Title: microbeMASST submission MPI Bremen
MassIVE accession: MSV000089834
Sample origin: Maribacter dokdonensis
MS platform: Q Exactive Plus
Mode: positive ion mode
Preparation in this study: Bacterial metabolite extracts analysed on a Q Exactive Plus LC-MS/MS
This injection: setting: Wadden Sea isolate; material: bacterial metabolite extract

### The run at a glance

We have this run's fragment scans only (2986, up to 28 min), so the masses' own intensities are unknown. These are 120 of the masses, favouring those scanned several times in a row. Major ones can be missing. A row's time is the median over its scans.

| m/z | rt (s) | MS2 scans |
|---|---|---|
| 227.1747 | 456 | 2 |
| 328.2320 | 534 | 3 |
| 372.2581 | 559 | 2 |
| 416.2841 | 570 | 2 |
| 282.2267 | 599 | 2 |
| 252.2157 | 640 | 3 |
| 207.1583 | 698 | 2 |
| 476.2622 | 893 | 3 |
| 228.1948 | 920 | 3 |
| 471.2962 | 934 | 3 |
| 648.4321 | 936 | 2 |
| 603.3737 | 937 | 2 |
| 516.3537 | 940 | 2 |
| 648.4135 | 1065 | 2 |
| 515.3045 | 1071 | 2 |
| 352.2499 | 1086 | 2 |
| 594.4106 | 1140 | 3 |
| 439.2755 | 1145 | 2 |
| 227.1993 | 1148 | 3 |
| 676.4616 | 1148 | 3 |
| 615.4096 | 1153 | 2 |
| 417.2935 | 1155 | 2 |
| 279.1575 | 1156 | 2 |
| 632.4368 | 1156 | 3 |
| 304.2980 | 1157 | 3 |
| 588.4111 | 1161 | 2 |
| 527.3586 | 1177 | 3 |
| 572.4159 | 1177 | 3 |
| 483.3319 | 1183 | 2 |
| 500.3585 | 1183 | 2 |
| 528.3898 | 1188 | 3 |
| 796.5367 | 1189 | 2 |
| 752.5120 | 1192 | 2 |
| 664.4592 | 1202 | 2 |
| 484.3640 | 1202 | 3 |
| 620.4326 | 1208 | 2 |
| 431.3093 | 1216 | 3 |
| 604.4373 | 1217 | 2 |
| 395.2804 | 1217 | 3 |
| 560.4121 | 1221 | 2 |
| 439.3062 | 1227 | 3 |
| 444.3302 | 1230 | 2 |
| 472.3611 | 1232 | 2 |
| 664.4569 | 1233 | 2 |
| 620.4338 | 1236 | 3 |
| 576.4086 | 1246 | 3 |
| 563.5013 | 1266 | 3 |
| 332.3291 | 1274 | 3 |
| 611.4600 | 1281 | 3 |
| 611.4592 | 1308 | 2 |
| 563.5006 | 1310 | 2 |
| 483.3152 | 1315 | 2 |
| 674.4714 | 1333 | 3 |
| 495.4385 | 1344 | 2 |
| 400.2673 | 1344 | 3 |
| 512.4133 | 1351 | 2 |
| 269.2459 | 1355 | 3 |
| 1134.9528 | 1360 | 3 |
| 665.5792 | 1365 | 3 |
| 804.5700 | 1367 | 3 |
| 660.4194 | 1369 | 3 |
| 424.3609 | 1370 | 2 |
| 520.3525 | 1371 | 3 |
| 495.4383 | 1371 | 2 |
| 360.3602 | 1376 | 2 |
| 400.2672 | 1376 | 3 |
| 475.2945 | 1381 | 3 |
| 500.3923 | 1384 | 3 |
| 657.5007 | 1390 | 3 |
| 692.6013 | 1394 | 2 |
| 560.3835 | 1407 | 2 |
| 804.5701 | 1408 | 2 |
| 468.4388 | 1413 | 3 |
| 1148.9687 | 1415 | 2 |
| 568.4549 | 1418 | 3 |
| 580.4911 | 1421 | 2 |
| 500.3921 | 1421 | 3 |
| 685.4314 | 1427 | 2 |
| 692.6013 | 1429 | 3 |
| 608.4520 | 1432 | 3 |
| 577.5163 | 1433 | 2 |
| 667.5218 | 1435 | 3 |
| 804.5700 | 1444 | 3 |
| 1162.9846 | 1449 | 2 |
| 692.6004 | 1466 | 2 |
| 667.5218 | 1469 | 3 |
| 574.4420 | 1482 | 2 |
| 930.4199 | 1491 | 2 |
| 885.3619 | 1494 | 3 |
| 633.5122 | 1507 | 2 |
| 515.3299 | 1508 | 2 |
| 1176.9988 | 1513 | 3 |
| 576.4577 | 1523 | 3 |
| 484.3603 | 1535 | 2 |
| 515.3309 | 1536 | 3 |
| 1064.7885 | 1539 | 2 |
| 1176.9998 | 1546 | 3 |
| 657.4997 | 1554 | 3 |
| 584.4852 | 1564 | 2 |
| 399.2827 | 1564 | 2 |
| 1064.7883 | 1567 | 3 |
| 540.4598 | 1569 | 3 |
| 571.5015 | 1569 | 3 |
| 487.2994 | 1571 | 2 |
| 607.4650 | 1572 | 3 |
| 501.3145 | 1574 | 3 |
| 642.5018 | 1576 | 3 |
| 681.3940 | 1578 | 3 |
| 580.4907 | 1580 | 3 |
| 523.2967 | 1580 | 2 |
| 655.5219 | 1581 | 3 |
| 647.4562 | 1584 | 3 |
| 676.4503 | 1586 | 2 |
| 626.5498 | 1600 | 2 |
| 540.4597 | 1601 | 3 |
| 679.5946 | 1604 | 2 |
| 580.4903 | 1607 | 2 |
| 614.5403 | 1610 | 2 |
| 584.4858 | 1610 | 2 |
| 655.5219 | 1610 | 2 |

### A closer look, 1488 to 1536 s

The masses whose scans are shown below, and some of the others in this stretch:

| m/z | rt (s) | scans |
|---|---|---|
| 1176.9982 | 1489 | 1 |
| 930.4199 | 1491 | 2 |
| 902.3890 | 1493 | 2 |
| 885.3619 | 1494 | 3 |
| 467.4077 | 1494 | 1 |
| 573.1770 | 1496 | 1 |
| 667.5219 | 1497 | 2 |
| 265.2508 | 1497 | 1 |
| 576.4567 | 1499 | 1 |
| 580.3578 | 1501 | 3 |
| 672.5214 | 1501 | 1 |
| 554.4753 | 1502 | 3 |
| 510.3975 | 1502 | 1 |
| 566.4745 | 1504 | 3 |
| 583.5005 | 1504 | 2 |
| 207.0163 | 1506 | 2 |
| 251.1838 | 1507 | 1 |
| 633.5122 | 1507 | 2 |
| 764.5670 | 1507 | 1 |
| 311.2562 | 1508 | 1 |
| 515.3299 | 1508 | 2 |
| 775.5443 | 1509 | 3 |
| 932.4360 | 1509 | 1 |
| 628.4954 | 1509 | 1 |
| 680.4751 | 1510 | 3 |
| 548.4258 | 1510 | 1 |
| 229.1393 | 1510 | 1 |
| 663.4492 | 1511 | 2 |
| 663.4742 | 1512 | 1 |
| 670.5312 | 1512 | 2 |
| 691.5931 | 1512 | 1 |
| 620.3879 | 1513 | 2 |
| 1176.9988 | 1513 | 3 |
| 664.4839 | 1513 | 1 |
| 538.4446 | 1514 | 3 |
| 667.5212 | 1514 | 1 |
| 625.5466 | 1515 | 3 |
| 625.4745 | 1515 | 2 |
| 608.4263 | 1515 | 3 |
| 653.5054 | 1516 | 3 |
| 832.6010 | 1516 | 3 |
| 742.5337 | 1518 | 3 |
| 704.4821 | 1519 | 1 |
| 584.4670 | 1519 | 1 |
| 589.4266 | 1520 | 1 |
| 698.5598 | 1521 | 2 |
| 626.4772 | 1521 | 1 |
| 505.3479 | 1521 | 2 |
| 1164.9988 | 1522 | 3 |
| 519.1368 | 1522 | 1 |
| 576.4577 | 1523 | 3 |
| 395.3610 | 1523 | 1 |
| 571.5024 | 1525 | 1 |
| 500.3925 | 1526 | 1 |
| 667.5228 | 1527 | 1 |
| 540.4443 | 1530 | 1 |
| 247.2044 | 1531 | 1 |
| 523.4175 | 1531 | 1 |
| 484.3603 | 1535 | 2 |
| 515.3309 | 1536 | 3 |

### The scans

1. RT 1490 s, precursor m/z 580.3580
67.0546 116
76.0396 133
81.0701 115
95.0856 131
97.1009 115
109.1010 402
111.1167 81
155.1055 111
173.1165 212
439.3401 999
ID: Peaks explained: 439.3401 C26H47O5+, 173.1165 C9H17O3+, 109.1010 C8H13+, 76.0396 C2H6NO2+. The ion is C28H55NO9P+. Likely class: Glycerophospholipids.

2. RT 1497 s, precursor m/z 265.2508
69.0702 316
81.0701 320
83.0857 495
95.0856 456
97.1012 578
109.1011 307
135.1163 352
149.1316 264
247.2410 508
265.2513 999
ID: Fragment formulas: 247.2410 C18H31+, 97.1012 C7H13+, 95.0856 C7H11+, 83.0857 C6H11+. The ion is C18H33O+.

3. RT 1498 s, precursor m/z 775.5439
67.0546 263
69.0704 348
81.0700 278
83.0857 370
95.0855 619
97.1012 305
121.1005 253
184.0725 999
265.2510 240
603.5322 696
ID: Low-mass fragments fit 97.1012 C7H13+, 95.0855 C7H11+, 83.0857 C6H11+, 81.0700 C6H9+, 69.0704 C5H9+.

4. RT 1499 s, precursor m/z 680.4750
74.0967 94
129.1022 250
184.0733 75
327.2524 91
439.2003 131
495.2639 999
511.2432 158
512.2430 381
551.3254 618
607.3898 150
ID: Fragments: 607.3898 C38H56O4P+, 551.3254 C34H48O4P+, 495.2639 C30H40O4P+. [M+NH4]+ of C42H63O4P; best candidate, uncertain: Tris(2,4-di-tert-butylphenyl)phosphate, CC(C)(C)c1ccc(OP(=O)(Oc2ccc(C(C)(C)C)cc2C(C)(C)C)Oc2ccc(C(C)(C)C)cc2C(C)(C)C)c(C(C)(C)C)c1.
Ranked candidates for C42H63O4P [M+NH4]+:
- Tris(2,4-di-tert-butylphenyl)phosphate, CC(C)(C)c1ccc(OP(=O)(Oc2ccc(C(C)(C)C)cc2C(C)(C)C)Oc2ccc(C(C)(C)C)cc2C(C)(C)C)c(C(C)(C)C)c1 53%
- other 47%

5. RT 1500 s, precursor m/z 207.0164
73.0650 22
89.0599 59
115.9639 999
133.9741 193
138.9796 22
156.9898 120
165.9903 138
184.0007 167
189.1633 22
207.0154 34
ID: Reads as inorganic or metal-containing ion.

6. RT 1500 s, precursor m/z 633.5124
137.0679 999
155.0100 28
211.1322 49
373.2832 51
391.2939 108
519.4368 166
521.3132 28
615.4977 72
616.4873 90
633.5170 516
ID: Assigned product ions: 519.4368 C31H60NaO4+, 391.2939 C21H40N2NaO3+, 137.0679 C5H10N2NaO+. Ion C36H70N2NaO5+, likely [M+Na]+ of C36H70N2O5; structure open.
Ranked candidates for C36H70N2O5 [M+Na]+:
- CCCCCCCCCCCCCC(CC(=O)NC(CCCN)C(=O)O)OC(=O)CCCCCCCCCCCC(C)C (in silico) 7%
- CC(C)CCCCCCCCCCCC(=O)OC(CCCCCCCCCCC(C)C)CC(=O)NC(CCCN)C(=O)O (in silico) 6%
- NAOrn 15:0/16:0, CCCCCCCCCCCCCCC(=O)OC(CCCCCCCC)CCCCCCC(=O)NC(CCCN)C(=O)O 4%
- other 83%

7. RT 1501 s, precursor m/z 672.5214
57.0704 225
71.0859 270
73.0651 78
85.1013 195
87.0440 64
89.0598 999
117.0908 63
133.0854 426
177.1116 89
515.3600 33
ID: Fragments: 133.0854 C6H13O3+, 89.0598 C4H9O2+, 71.0859 C5H11+. Tentatively CCCCCCCCCCCCCCOCCOCCOCCOCCOCCOCCOCCOCCOCCOCCO or a related isomer (C34H70O11, [M+NH4]+). Likely class: Organooxygen compounds.
Ranked candidates for C34H70O11 [M+NH4]+:
- CCCCCCCCCCCCCCOCCOCCOCCOCCOCCOCCOCCOCCOCCOCCO 36%
- other 64%

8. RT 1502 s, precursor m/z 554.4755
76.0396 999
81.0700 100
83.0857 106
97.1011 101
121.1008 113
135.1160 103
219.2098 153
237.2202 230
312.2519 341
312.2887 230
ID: Assigned ions: 312.2887 C19H38NO2+, 312.2519 C18H34NO3+, 237.2202 C16H29O+, 76.0396 C2H6NO2+. The ion is C33H64NO5+.

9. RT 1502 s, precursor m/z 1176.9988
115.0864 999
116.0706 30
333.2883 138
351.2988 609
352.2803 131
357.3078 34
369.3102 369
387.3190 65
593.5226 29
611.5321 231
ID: Tentatively 2-[9-[(Z)-hexadec-9-enoyl]oxyheptadecanoylamino]acetic acid, CCCCCCC=CCCCCCCCC(=O)OC(CCCCCCCC)CCCCCCCC(=O)NCC(=O)O or a related isomer (C35H65NO5, [2M+NH4]+). Another ion of the same compound would help confirm this.

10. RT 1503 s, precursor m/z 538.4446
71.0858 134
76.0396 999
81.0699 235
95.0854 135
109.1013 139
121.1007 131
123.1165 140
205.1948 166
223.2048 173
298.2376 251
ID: Assigned product ions: 298.2376 C17H32NO3+, 223.2048 C15H27O+, 205.1948 C15H25+, 123.1165 C9H15+, 81.0699 C6H9+, 76.0396 C2H6NO2+. Tentatively CCCCCC=CCCCCCCCC(=O)OC(CCCCCCC)CCCCCCC(=O)NCC(=O)O or a related isomer (C32H59NO5, [M+H]+).

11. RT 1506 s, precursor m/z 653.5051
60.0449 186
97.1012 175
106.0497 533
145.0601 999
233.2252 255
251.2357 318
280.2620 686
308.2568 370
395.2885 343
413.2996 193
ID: Peaks explained: 395.2885 C22H39N2O4+, 308.2568 C19H34NO2+, 280.2620 C18H34NO+, 251.2357 C17H31O+, 145.0601 C5H9N2O3+, 106.0497 C3H8NO3+. Tentatively CCCCCC=CCCCCCCCC(=O)OC(CCCCCCCC)CCCCCCCC(=O)NCC(=O)NC(CO)C(=O)O or a related isomer (C37H68N2O7, [M+H]+).

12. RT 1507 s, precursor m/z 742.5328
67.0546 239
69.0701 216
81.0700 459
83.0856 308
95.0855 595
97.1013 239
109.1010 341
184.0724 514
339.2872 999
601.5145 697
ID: Assigned ions: 184.0724 C5H15NO4P+, 109.1010 C8H13+, 95.0855 C7H11+, 81.0700 C6H9+. The ion is C41H77NO8P+.

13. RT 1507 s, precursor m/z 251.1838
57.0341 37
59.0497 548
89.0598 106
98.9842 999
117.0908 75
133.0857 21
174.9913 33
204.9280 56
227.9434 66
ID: Assigned ions: 117.0908 C6H13O2+, 89.0598 C4H9O2+, 59.0497 C3H7O+. The ion is C12H27O5+. Much of the strong signal is not assigned to this ion.

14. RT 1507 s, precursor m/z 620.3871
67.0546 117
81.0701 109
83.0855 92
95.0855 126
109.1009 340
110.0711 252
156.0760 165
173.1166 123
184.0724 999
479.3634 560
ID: Fragment formulas: 479.3634 C29H52O3P+, 184.0724 C5H15NO4P+. Ion formula probably C31H59NO9P+.

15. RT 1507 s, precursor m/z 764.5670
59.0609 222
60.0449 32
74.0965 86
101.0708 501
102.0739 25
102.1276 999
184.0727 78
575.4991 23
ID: Low-mass fragments fit 102.1276 C6H16N+, 101.0708 C4H9N2O+, 74.0965 C4H12N+, 59.0609 C2H7N2+.

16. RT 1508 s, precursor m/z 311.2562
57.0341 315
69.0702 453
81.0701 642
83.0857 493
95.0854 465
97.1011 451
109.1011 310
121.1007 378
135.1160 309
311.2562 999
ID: Peaks explained: 83.0857 C6H11+, 81.0701 C6H9+. Tentatively the lipid MG 16:1 (C19H36O4, [M+H-H2O]+).

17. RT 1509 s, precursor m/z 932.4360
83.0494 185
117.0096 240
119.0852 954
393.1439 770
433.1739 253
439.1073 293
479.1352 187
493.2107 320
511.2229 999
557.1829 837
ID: Low-mass fragments fit 119.0852 C9H11+, 83.0494 C5H7O+.

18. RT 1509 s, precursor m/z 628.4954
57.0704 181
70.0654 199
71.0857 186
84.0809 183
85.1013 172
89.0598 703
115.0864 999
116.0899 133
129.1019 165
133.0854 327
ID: Fragment formulas: 133.0854 C6H13O3+, 89.0598 C4H9O2+, 71.0857 C5H11+. The ion is C32H70NO10+. Likely class: Organooxygen compounds.

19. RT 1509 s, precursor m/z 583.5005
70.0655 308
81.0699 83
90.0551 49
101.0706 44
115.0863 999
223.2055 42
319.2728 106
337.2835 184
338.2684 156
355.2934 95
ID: Peaks explained: 115.0863 C5H11N2O+, 70.0655 C4H8N+. Ion C34H67N2O5+, likely [M+H]+ of C34H66N2O5; structure open. Likely class: Carboxylic acids and derivatives.
Ranked candidates for C34H66N2O5 [M+H]+:
- CCCCCCCCCCCCCC(=O)OC(CCCCCCCCCCCC)CC(=O)NC(CCCN)C(=O)O (in silico) 8%
- 5-amino-2-(8-tridecanoyloxyhexadecanoylamino)pentanoic acid, CCCCCCCCCCCCC(=O)OC(CCCCCCCC)CCCCCCC(=O)NC(CCCN)C(=O)O 4%
- 5-amino-2-(9-dodecanoyloxyheptadecanoylamino)pentanoic acid, CCCCCCCCCCCC(=O)OC(CCCCCCCC)CCCCCCCC(=O)NC(CCCN)C(=O)O 4%
- other 84%

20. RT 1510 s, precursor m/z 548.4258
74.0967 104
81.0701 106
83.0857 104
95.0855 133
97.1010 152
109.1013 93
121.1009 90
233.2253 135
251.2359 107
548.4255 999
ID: Ion C31H59NNaO5+, likely [M+Na]+ of C31H59NO5; structure open. Likely class: Carboxylic acids and derivatives. Another ion of the same compound would help confirm this.

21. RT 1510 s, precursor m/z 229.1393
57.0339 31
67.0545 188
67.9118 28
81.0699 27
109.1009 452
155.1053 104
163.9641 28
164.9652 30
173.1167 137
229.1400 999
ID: Not annotated.

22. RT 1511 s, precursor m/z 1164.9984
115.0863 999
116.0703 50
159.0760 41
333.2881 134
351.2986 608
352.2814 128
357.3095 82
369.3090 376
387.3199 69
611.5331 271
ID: Low-mass fragments fit 116.0703 C5H10NO2+, 115.0863 C5H11N2O+.

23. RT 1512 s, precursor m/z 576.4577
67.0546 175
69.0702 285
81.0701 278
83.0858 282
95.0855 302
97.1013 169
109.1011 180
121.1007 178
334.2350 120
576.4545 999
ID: Formula candidates: C35H62NO5+, score 0.41. Low-mass fragments fit 109.1011 C8H13+, 95.0855 C7H11+, 83.0858 C6H11+, 81.0701 C6H9+, 69.0702 C5H9+.

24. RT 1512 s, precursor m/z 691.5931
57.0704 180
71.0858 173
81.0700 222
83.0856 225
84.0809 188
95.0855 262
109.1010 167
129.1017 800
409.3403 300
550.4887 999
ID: Fragment formulas: 409.3403 C24H45N2O3+, 129.1017 C6H13N2O+, 95.0855 C7H11+, 84.0809 C5H10N+, 83.0856 C6H11+, 81.0700 C6H9+. Ion formula probably C42H79N2O5+.

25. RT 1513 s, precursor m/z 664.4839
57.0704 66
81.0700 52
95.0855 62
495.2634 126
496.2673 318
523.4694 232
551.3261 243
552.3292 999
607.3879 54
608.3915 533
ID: Ion formula probably C35H67N3NaO7+. Another ion of the same compound would help confirm this. Much of the strong signal is not assigned to this ion.

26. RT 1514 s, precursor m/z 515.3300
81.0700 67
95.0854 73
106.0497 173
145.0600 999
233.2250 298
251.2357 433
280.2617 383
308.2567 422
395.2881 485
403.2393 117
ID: Peaks explained: 308.2567 C19H34NO2+, 251.2357 C17H31O+, 233.2250 C17H29+, 145.0600 C5H9N2O3+. Ion C26H47N2O8+, likely [M+H]+ of C26H46N2O8; structure open.

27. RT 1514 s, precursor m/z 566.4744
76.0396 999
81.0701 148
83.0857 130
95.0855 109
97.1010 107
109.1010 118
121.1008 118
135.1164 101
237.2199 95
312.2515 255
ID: Peaks explained: 312.2515 C18H34NO3+, 76.0396 C2H6NO2+. Ion C34H64NO5+, likely [M+H]+ of C34H63NO5; structure open. Likely class: Carboxylic acids and derivatives.
Ranked candidates for C34H63NO5 [M+H]+:
- CC(C)CCCCCCCC=CCCC(=O)OC(CCCCCCCCCCCC(C)C)CC(=O)NCC(=O)O 21%
- CCCCCC=CCCCCCCCC(=O)OC(CCCCCCCC)CCCCCCCC(=O)NCC(=O)O 7%
- 2-[8-[(Z)-hexadec-9-enoyl]oxyhexadecanoylamino]acetic acid, CCCCCCC=CCCCCCCCC(=O)OC(CCCCCCCC)CCCCCCC(=O)NCC(=O)O 3%
- other 69%

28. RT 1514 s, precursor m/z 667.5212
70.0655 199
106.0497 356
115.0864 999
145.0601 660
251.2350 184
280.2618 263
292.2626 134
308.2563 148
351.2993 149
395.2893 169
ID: Ion C38H71N2O7+, likely [M+H]+ of C38H70N2O7; structure open.
Ranked candidates for C38H70N2O7 [M+H]+:
- CCCCCCC=CCCCCCCCC(=O)OC(CCCCCCCC)CCCCCCCC(=O)NCC(=O)NC(CO)C(=O)O 15%
- other 85%

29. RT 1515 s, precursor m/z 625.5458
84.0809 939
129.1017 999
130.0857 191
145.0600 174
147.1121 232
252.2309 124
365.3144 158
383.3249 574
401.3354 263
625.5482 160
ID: Peaks explained: 401.3354 C22H45N2O4+, 383.3249 C22H43N2O3+, 147.1121 C6H15N2O2+, 130.0857 C6H12NO2+, 129.1017 C6H13N2O+, 84.0809 C5H10N+. Tentatively CCCCCCCCCCCCCC(=O)OC(CCCCCCCCC)CCCCCCCC(=O)NC(CCCN)C(=O)O or a related isomer (C37H72N2O5, [M+H]+).

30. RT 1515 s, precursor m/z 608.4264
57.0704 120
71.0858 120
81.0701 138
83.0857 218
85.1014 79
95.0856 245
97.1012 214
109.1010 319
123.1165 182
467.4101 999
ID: PE 26:0, C31H62NO8P, [M+H]+; phosphatidylethanolamine by its class-specific fragments.

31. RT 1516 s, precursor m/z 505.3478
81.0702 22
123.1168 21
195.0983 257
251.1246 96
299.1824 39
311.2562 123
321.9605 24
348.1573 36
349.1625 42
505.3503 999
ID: Peaks explained: 349.1625 C17H26NaO6+, 311.2562 C17H36NaO3+, 299.1824 C14H28NaO5+, 251.1246 C12H20NaO4+, 195.0983 C9H16NaO3+, 81.0702 C6H9+. Ion C28H50NaO6+, likely [M+Na]+ of C28H50O6; structure open.

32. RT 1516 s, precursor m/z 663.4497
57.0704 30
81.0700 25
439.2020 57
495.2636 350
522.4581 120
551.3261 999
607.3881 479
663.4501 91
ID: Likely Tris(2,4-di-tert-butylphenyl)phosphate, CC(C)(C)c1ccc(OP(=O)(Oc2ccc(C(C)(C)C)cc2C(C)(C)C)Oc2ccc(C(C)(C)C)cc2C(C)(C)C)c(C(C)(C)C)c1 or a close isomer (C42H63O4P, [M+H]+).
Ranked candidates for C42H63O4P [M+H]+:
- Tris(2,4-di-tert-butylphenyl)phosphate, CC(C)(C)c1ccc(OP(=O)(Oc2ccc(C(C)(C)C)cc2C(C)(C)C)Oc2ccc(C(C)(C)C)cc2C(C)(C)C)c(C(C)(C)C)c1 38%
- other 62%

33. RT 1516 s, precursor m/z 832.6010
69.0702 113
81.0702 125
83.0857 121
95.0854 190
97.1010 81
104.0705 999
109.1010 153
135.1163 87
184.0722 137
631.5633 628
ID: Low-mass fragments fit 109.1010 C8H13+, 104.0705 C4H10NO2+, 95.0854 C7H11+, 83.0857 C6H11+, 81.0702 C6H9+.

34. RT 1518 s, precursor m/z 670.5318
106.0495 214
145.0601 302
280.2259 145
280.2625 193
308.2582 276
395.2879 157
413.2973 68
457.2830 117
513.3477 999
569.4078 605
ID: The ion is C37H72N3O7+. A better scan would help confirm this.

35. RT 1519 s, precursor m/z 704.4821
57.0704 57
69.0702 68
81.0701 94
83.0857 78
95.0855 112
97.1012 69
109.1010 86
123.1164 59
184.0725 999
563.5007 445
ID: Assigned ions: 563.5007 C36H67O4+, 184.0725 C5H15NO4P+. Tentatively the lipid PS 31:0 (C37H72NO10P, [M+H-H2O]+).

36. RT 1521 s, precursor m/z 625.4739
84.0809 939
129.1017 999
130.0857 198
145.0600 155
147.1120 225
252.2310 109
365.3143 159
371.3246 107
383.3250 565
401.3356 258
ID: Ion C35H65N2O7+, likely [M+H]+ of C35H64N2O7; structure open.
Ranked candidates for C35H64N2O7 [M+H]+:
- CC(C)CCCCCCCC=CCCC(=O)OC(CCCCCCCCCC(C)C)CC(=O)NCC(=O)NC(CO)C(=O)O (in silico) 6%
- CCCCCC=CCCCCCCCC(=O)OC(CCCCCCC)CCCCCCC(=O)NCC(=O)NC(CO)C(=O)O 4%
- CCCCC=CCCCCCCCC(=O)OC(CCCCCCCC)CCCCCCC(=O)NCC(=O)NC(CO)C(=O)O 4%
- other 86%

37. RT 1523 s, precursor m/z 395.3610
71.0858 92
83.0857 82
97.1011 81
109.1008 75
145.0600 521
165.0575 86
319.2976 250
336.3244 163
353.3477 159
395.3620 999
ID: Assigned ions: 336.3244 C22H42NO+, 71.0858 C5H11+. Ion formula probably C24H47N2O2+.

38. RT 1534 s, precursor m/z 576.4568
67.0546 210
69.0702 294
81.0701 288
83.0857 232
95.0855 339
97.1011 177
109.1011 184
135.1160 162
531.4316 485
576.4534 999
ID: Low-mass fragments fit 95.0855 C7H11+, 83.0857 C6H11+, 81.0701 C6H9+, 69.0702 C5H9+, 67.0546 C5H7+.

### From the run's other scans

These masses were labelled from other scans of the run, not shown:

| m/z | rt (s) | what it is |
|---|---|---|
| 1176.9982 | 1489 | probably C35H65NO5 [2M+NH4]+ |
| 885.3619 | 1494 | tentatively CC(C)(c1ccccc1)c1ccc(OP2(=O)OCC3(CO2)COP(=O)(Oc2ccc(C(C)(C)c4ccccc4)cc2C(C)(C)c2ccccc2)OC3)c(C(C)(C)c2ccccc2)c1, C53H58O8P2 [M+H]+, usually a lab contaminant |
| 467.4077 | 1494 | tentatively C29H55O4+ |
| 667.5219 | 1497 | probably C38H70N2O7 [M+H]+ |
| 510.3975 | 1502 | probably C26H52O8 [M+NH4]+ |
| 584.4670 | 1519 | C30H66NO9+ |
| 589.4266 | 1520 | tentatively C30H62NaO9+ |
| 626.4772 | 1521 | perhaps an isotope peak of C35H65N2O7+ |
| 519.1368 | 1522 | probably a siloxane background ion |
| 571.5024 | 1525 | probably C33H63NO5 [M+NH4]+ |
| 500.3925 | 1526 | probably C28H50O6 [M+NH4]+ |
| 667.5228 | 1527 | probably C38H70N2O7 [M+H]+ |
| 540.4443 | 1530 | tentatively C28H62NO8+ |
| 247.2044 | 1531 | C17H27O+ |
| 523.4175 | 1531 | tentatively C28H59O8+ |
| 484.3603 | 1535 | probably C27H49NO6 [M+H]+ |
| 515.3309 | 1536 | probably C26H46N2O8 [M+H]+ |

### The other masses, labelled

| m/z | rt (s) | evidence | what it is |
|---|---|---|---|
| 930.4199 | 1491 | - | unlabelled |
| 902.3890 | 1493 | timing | probably [M+NH4]+ of the molecule that gives 885.3619 (C53H58O8P2), usually a lab contaminant |
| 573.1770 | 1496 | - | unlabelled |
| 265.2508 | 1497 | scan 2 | C18H33O+ |
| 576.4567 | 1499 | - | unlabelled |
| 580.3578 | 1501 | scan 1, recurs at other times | C28H55NO9P+ (perhaps background, or a peak's tail) |
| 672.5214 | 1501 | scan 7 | tentatively CCCCCCCCCCCCCCOCCOCCOCCOCCOCCOCCOCCOCCOCCOCCO or an isomer, C34H70O11 [M+NH4]+, usually a lab contaminant |
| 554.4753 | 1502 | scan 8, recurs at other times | C33H64NO5+ (perhaps background, or a peak's tail) |
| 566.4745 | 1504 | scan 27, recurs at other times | probably C34H63NO5 [M+H]+ (perhaps background, or a peak's tail) |
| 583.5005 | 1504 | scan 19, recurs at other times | probably C34H66N2O5 [M+H]+ (perhaps background, or a peak's tail) |
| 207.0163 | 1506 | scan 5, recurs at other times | probably an inorganic or metal-containing ion (perhaps background, or a peak's tail) |
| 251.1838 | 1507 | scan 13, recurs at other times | probably C12H27O5+ (the spectrum may be mixed) (perhaps background, or a peak's tail) |
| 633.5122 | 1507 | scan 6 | probably C36H70N2O5 [M+Na]+ |
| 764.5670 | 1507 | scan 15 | unlabelled |
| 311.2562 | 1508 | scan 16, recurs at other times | tentatively MG 16:1, C19H36O4 [M+H-H2O]+ (perhaps background, or a peak's tail) |
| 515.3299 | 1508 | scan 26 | probably C26H46N2O8 [M+H]+ |
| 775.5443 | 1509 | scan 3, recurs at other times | unlabelled (perhaps background, or a peak's tail) |
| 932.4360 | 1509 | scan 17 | unlabelled |
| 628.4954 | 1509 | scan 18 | C32H70NO10+ |
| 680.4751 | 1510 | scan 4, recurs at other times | tentatively Tris(2,4-di-tert-butylphenyl)phosphate, C42H63O4P [M+NH4]+, usually a lab contaminant (perhaps background, or a peak's tail) |
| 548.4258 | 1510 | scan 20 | probably C31H59NO5 [M+Na]+ |
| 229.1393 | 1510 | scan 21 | unlabelled |
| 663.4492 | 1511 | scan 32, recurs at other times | likely Tris(2,4-di-tert-butylphenyl)phosphate or an isomer, C42H63O4P [M+H]+, usually a lab contaminant (perhaps background, or a peak's tail) |
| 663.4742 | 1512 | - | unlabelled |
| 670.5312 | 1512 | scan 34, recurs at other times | probably C37H72N3O7+ (perhaps background, or a peak's tail) |
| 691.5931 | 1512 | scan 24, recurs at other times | tentatively C42H79N2O5+ (perhaps background, or a peak's tail) |
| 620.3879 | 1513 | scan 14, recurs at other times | tentatively C31H59NO9P+ (perhaps background, or a peak's tail) |
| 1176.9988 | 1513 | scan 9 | tentatively 2-[9-[(Z)-hexadec-9-enoyl]oxyheptadecanoylamino]acetic acid or an isomer, C35H65NO5 [2M+NH4]+ |
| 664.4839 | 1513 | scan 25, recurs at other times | tentatively C35H67N3NaO7+ (the spectrum may be mixed) (perhaps background, or a peak's tail) |
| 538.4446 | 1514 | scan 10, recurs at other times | tentatively CCCCCC=CCCCCCCCC(=O)OC(CCCCCCC)CCCCCCC(=O)NCC(=O)O or an isomer, C32H59NO5 [M+H]+ (perhaps background, or a peak's tail) |
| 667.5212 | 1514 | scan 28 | probably C38H70N2O7 [M+H]+ |
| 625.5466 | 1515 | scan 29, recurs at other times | tentatively CCCCCCCCCCCCCC(=O)OC(CCCCCCCCC)CCCCCCCC(=O)NC(CCCN)C(=O)O or an isomer, C37H72N2O5 [M+H]+ (perhaps background, or a peak's tail) |
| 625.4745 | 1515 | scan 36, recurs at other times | probably C35H64N2O7 [M+H]+ (perhaps background, or a peak's tail) |
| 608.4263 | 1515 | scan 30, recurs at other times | PE 26:0, C31H62NO8P [M+H]+ (perhaps background, or a peak's tail) |
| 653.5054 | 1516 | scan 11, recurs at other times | tentatively CCCCCC=CCCCCCCCC(=O)OC(CCCCCCCC)CCCCCCCC(=O)NCC(=O)NC(CO)C(=O)O or an isomer, C37H68N2O7 [M+H]+ (perhaps background, or a peak's tail) |
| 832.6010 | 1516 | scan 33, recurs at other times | unlabelled (perhaps background, or a peak's tail) |
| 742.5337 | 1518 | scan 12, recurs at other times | C41H77NO8P+ (perhaps background, or a peak's tail) |
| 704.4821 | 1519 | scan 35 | tentatively PS 31:0, C37H72NO10P [M+H-H2O]+ |
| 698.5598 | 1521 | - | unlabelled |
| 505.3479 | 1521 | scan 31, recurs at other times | probably C28H50O6 [M+Na]+ (perhaps background, or a peak's tail) |
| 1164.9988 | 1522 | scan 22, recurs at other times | unlabelled (perhaps background, or a peak's tail) |
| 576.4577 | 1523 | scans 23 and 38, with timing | probably [M+Na]+ of the molecule that gives 571.5024 (C33H63NO5) |
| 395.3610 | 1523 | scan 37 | tentatively C24H47N2O2+ |

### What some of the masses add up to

- At 1494 s, 2 masses probably come from one molecule, tentatively CC(C)(c1ccccc1)c1ccc(OP2(=O)OCC3(CO2)COP(=O)(Oc2ccc(C(C)(C)c4ccccc4)cc2C(C)(C)c2ccccc2)OC3)c(C(C)(C)c2ccccc2)c1 (C53H58O8P2), usually a lab contaminant: 885.3619 [M+H]+ and 902.3890 [M+NH4]+.
- At 1525 s, 2 masses probably come from one molecule, C33H63NO5: 571.5024 [M+NH4]+ and 576.4577 [M+Na]+.